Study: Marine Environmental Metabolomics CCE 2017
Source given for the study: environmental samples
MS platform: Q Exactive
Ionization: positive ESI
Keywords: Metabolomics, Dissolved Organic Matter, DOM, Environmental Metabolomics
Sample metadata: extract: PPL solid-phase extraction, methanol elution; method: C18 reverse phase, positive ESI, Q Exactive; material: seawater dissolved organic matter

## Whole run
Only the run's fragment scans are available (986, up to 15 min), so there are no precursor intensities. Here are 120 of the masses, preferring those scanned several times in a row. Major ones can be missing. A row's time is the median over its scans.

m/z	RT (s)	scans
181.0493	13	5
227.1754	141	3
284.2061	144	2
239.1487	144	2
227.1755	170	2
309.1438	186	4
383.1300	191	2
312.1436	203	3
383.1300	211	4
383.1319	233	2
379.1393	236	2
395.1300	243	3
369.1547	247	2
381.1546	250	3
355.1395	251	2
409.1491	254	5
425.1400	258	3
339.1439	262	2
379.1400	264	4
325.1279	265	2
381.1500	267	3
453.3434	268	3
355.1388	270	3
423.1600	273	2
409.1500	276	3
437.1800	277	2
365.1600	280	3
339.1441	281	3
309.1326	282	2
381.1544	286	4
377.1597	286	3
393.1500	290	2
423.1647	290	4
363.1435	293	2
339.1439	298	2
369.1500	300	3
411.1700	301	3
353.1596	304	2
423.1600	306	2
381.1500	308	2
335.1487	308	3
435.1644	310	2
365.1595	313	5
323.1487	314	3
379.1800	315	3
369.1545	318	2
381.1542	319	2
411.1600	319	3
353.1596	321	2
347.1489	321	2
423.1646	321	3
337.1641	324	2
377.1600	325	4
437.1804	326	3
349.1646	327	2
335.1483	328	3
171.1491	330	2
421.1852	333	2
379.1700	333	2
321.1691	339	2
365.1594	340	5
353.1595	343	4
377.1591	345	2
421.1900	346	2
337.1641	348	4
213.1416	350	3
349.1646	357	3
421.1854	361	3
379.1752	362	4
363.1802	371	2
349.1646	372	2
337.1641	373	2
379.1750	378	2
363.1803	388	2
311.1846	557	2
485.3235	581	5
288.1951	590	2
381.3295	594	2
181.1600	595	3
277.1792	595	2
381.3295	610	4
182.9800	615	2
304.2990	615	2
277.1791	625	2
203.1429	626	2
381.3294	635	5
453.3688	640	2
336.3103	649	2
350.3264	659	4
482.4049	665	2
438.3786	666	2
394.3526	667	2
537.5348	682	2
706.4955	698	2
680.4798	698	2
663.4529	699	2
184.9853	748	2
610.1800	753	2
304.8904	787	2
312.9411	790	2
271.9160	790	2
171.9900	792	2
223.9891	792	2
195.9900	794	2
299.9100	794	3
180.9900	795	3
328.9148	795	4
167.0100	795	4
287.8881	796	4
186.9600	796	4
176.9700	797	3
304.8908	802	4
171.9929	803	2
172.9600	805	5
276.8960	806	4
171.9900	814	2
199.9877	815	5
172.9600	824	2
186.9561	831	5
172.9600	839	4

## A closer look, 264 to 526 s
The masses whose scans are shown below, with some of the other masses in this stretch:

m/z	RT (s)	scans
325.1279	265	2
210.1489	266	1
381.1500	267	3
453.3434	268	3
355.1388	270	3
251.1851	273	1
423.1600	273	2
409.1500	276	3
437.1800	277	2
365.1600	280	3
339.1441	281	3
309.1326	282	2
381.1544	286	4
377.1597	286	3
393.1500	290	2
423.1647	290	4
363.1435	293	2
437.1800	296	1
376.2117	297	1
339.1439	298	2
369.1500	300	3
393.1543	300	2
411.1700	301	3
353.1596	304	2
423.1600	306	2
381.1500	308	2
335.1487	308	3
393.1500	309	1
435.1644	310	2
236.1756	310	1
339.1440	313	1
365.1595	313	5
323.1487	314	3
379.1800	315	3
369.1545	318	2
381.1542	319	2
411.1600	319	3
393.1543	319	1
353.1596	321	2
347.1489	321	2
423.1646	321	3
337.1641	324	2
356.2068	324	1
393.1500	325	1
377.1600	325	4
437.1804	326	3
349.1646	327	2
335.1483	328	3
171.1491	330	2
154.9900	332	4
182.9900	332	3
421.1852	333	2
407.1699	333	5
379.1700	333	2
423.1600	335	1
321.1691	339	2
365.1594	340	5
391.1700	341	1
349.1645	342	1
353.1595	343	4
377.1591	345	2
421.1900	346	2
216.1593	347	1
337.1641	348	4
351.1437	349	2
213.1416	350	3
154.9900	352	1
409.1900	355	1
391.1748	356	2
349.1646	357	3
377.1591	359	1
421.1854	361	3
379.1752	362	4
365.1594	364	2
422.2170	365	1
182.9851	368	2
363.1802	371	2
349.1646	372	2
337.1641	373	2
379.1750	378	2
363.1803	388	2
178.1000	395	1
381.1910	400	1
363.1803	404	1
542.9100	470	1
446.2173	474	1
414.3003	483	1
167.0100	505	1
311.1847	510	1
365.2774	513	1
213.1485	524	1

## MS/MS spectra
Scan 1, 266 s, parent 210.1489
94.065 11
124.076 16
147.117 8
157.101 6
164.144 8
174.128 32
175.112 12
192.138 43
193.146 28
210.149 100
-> Assigned ions: 192.138 C12H18NO+, 175.112 C12H15O+, 174.128 C12H16N+, 164.144 C11H18N+, 124.076 C7H10NO+, 94.065 C6H8N+. C12H20NO2+; most likely C12H19NO2 as [M+H]+. No structure assigned.
Candidates for C12H19NO2 [M+H]+, with the chance of each:
  O=C1CCCCC1C1CCCCC1=NO (in silico), p=13%
  O=C1C2CCCC2C2CCCCC2N1O, p=6%
  none of these, p=81%

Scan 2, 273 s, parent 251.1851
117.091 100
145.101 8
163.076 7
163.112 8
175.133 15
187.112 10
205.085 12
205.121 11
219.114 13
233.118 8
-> C12H27O5+; most likely C12H26O5 as [M+H]+. No structure assigned. Likely class: Organooxygen compounds.

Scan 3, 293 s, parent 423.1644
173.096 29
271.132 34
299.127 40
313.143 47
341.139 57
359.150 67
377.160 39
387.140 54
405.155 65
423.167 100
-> C21H27O9+; most likely C21H26O9 as [M+H]+. No structure assigned. Likely class: Prenol lipids.

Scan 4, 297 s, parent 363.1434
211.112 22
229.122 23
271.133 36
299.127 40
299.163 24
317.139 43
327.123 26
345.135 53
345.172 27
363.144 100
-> Composition C19H23O7+; not identified further.

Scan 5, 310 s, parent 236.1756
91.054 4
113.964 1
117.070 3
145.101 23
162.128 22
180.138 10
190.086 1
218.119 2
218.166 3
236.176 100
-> Peaks explained: 162.128 C11H16N+, 145.101 C11H13+. C13H22N3O+; most likely C13H21N3O as [M+H]+. No structure assigned.
Candidates for C13H21N3O [M+H]+, with the chance of each:
  2-amino-N'-methyl-3-(2,4,5-trimethylphenyl)propanehydrazide, CNNC(=O)C(N)Cc1cc(C)c(C)cc1C, p=12%
  2-amino-N'-methyl-3-(2,3,4-trimethylphenyl)propanehydrazide, CNNC(=O)C(N)Cc1ccc(C)c(C)c1C, p=4%
  2-amino-N'-methyl-3-(2,4,6-trimethylphenyl)propanehydrazide, CNNC(=O)C(N)Cc1c(C)cc(C)cc1C, p=4%
  none of these, p=80%

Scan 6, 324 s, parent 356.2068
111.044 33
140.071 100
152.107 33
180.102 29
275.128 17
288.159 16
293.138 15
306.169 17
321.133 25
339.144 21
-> Ion formula probably C18H30NO6+.

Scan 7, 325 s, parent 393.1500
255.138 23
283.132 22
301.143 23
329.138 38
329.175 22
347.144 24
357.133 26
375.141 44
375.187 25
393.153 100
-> Probably not a sample metabolite as such: calcium adduct ion, CaC15H31NO6S+.

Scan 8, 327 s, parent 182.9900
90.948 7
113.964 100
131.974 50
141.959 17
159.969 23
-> Likely inorganic or metal-containing ion.

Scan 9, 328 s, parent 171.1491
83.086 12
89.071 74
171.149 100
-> C9H19N2O+; most likely C9H18N2O as [M+H]+. No structure assigned.
Candidates for C9H18N2O [M+H]+, with the chance of each:
  2-amino-N-cyclohexylpropanamide, CC(N)C(=O)NC1CCCCC1, p=8%
  2-(methylamino)-N-(1-methylcyclopentyl)acetamide, CNCC(=O)NC1(C)CCCC1, p=4%
  1-Cyclohexyl-3-ethylurea, CCNC(=O)NC1CCCCC1, p=4%
  none of these, p=84%

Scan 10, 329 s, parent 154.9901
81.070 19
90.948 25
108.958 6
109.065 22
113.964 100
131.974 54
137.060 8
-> Probably not a sample metabolite as such: iron adduct ion, FeC4H7N2O+.

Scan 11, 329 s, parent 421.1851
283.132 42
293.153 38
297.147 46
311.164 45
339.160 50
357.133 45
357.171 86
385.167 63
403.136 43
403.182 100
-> Neutral losses: CH2O2 + H2O to 357.171. C22H29O8+; most likely C22H28O8 as [M+H]+. No structure assigned.

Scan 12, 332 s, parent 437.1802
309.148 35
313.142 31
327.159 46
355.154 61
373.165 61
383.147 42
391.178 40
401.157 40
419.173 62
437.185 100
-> Neutral losses: CH2O2 + H2O to 373.165. Ranked ion formulas (unconfirmed): C23H25N4O5+, score 0.17.

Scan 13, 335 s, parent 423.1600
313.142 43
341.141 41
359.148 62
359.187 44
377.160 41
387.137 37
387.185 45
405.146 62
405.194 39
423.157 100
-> Probably not a sample metabolite as such: calcium adduct ion, CaC16H33NO7S+.

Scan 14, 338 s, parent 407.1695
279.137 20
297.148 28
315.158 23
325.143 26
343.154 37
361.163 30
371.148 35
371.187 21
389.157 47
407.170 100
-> Neutral losses: 2 H2O to 371.148, CH2O2 to 361.163, CH2O2 + H2O to 343.154. Fragments: 371.148 C21H23O6+, 343.154 C20H23O5+. C21H27O8+; most likely C21H26O8 as [M+H]+. No structure assigned.

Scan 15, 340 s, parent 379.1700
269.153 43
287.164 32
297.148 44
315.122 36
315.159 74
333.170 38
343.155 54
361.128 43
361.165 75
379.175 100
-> Probably not a sample metabolite as such: calcium adduct ion, CaC15H33NO5S+.

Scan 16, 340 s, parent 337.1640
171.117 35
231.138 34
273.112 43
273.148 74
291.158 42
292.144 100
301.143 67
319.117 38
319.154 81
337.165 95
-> Neutral losses: H2O to 319.154, 2 H2O to 301.143, CH2O2 to 291.158, CH2O2 + H2O to 273.148. C18H25O6+; most likely C18H24O6 as [M+H]+. No structure assigned.

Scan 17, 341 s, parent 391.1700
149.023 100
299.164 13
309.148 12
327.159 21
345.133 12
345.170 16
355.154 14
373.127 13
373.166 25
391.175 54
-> Probably not a sample metabolite as such: calcium adduct ion, CaC16H33NO5S+.

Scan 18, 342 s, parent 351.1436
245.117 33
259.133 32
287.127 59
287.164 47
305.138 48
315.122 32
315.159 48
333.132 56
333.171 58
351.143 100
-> Neutral losses: H2O to 333.132, 2 H2O to 315.122, CH2O2 to 305.138, CH2O2 + H2O to 287.127. C18H23O7+; most likely C18H22O7 as [M+H]+. No structure assigned.

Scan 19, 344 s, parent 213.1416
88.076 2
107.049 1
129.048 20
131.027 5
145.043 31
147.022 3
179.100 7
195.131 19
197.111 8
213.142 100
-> Neutral losses: H2O to 195.131.

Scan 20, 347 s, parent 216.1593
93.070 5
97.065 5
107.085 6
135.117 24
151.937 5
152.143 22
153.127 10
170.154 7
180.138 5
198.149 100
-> Fragments: 198.149 C11H20NO2+, 153.127 C10H17O+, 152.143 C10H18N+, 135.117 C10H15+. C11H22NO3+; most likely C11H21NO3 as [M+H]+. No structure assigned.
Candidates for C11H21NO3 [M+H]+, with the chance of each:
  11-amino-11-oxoundecanoic acid, NC(=O)CCCCCCCCCC(=O)O (in silico), p=19%
  11-amino-2-oxoundecanoic acid, NCCCCCCCCCC(=O)C(=O)O, p=3%
  none of these, p=78%

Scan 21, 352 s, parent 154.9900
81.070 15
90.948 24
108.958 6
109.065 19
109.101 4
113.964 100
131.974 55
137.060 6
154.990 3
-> Probably not a sample metabolite as such: iron adduct ion, FeC4H7N2O+.

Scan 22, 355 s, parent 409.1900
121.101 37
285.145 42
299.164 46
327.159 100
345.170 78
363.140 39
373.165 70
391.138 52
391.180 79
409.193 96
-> Probably not a sample metabolite as such: calcium adduct ion, CaC17H36NO5Cl+.

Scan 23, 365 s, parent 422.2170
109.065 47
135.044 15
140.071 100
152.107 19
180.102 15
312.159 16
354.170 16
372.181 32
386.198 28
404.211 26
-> Composition C22H32NO7+; not identified further.

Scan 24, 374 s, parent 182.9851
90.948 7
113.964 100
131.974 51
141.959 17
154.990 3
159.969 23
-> Likely inorganic or metal-containing ion.

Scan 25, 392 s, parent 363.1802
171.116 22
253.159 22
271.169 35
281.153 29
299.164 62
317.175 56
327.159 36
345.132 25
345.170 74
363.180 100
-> C20H27O6+; most likely C20H26O6 as [M+H]+. No structure assigned.

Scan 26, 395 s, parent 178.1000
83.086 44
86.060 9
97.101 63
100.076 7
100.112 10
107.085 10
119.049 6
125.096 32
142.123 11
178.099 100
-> Neutral losses: HCl to 142.123. [M+H]+ of C8H16ClNO; best candidate, uncertain: 8-chlorooctanamide, NC(=O)CCCCCCCCl. Likely class: Fatty Acyls.
Candidates for C8H16ClNO [M+H]+, with the chance of each:
  8-chlorooctanamide, NC(=O)CCCCCCCCl, p=64%
  none of these, p=36%

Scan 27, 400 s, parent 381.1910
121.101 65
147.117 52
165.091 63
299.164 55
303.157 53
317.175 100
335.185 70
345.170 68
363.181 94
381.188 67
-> C20H29O7+; most likely C20H28O7 as [M+H]+. No structure assigned.

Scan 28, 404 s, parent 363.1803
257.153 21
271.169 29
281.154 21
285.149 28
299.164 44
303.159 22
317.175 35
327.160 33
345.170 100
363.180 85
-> Appears at about the same time as scan 27, and the two masses fit one molecule, C20H28O7, as [M+H]+ there and [M+H-H2O]+ here. The ion is then C20H27O6+.

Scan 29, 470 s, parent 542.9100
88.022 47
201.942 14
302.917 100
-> Likely inorganic or metal-containing ion.

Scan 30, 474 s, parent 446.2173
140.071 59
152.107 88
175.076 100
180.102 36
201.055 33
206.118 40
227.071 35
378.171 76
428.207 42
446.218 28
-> Assigned product ions: 175.076 C11H11O2+, 152.107 C9H14NO+. Composition C24H32NO7+; not identified further.

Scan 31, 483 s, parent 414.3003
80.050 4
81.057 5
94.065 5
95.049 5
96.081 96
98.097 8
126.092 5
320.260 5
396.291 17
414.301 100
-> Composition C26H40NO3+; not identified further.

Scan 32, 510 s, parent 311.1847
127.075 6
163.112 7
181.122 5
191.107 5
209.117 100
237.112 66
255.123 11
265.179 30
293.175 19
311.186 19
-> Peaks explained: 293.175 C17H25O4+, 265.179 C16H25O3+, 255.123 C13H19O5+, 237.112 C13H17O4+, 209.117 C12H17O3+, 163.112 C11H15O+. Composition C17H27O5+; not identified further.

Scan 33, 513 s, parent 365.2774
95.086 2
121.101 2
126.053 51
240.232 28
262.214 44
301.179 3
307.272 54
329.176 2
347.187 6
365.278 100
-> Lauramidopropyl betaine, CCCCCCCCCCCC(=O)NCCC[N+](C)(C)CC(=O)[O-] or a close isomer (C19H38N2O3, [M+Na]+). Likely class: Carboxylic acids and derivatives.

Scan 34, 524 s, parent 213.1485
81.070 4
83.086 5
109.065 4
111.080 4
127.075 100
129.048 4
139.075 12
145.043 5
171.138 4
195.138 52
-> Composition C12H21O3+; not identified further.

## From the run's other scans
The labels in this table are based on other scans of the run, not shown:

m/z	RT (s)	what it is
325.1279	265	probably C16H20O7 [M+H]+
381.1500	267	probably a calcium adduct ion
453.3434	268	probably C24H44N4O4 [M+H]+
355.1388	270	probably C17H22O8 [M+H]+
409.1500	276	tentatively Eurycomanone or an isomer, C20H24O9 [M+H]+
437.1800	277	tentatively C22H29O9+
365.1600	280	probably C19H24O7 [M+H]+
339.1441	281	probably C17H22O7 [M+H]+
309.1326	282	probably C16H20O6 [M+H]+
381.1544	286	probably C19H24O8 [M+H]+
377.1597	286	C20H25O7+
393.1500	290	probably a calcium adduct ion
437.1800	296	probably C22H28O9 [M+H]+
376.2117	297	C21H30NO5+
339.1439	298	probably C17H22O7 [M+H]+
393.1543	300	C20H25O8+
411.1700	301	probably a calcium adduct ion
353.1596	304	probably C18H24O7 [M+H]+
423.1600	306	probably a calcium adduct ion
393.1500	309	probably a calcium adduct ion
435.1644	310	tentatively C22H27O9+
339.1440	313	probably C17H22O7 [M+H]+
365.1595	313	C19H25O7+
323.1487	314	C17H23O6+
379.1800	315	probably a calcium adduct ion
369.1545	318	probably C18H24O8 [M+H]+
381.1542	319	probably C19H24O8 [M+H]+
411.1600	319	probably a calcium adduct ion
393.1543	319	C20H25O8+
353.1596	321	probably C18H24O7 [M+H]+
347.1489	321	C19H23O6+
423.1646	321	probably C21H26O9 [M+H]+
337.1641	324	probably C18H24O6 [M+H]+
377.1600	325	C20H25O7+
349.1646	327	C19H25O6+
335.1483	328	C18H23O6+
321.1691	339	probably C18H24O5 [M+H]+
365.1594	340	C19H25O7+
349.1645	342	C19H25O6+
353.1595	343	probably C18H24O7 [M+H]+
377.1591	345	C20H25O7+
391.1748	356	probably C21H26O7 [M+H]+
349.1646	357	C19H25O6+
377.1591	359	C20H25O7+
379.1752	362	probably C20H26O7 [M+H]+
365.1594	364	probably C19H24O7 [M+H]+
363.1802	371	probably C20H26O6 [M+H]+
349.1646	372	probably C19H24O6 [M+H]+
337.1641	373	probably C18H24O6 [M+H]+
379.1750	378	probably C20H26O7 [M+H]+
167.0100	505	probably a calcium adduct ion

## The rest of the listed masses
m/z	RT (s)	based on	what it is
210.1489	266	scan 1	probably C12H19NO2 [M+H]+
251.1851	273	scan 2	probably C12H26O5 [M+H]+
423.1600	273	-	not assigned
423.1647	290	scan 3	probably C21H26O9 [M+H]+
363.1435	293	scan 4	C19H23O7+
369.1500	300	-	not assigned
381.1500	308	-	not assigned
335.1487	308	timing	probably [M+H-H2O]+ of the molecule that gives 353.1596 (C18H24O7)
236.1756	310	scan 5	probably C13H21N3O [M+H]+
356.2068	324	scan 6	tentatively C18H30NO6+
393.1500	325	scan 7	probably a calcium adduct ion
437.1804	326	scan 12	not assigned
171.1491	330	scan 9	probably C9H18N2O [M+H]+
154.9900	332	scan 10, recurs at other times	probably an iron adduct ion (perhaps background, or a peak's tail)
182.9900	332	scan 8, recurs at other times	probably an inorganic or metal-containing ion (perhaps background, or a peak's tail)
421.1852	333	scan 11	probably C22H28O8 [M+H]+
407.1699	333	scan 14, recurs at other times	probably C21H26O8 [M+H]+ (perhaps background, or a peak's tail)
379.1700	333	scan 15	probably a calcium adduct ion
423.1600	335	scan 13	probably a calcium adduct ion
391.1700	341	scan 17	probably a calcium adduct ion
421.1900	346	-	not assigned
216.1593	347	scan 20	probably C11H21NO3 [M+H]+
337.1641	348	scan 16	probably C18H24O6 [M+H]+
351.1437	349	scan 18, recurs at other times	probably C18H22O7 [M+H]+ (perhaps background, or a peak's tail)
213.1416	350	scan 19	not assigned
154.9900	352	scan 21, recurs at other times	probably an iron adduct ion (perhaps background, or a peak's tail)
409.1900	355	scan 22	probably a calcium adduct ion
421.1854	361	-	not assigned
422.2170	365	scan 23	C22H32NO7+
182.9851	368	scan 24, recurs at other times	probably an inorganic or metal-containing ion (perhaps background, or a peak's tail)
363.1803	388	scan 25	probably C20H26O6 [M+H]+
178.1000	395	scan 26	tentatively 8-chlorooctanamide, C8H16ClNO [M+H]+
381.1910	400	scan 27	probably C20H28O7 [M+H]+
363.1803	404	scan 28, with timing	probably [M+H-H2O]+ of the molecule that gives 381.1910 (C20H28O7)
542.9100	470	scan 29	probably an inorganic or metal-containing ion
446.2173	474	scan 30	C24H32NO7+
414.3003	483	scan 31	C26H40NO3+
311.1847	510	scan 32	C17H27O5+
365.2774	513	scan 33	Lauramidopropyl betaine or an isomer, C19H38N2O3 [M+Na]+, usually a lab contaminant
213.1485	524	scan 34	C12H21O3+

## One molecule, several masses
- At 304 s, 2 masses probably come from one molecule, C18H24O7: 353.1596 [M+H]+ and 335.1487 [M+H-H2O]+.
- At 400 s, 2 masses probably come from one molecule, C20H28O7: 381.1910 [M+H]+ and 363.1803 [M+H-H2O]+.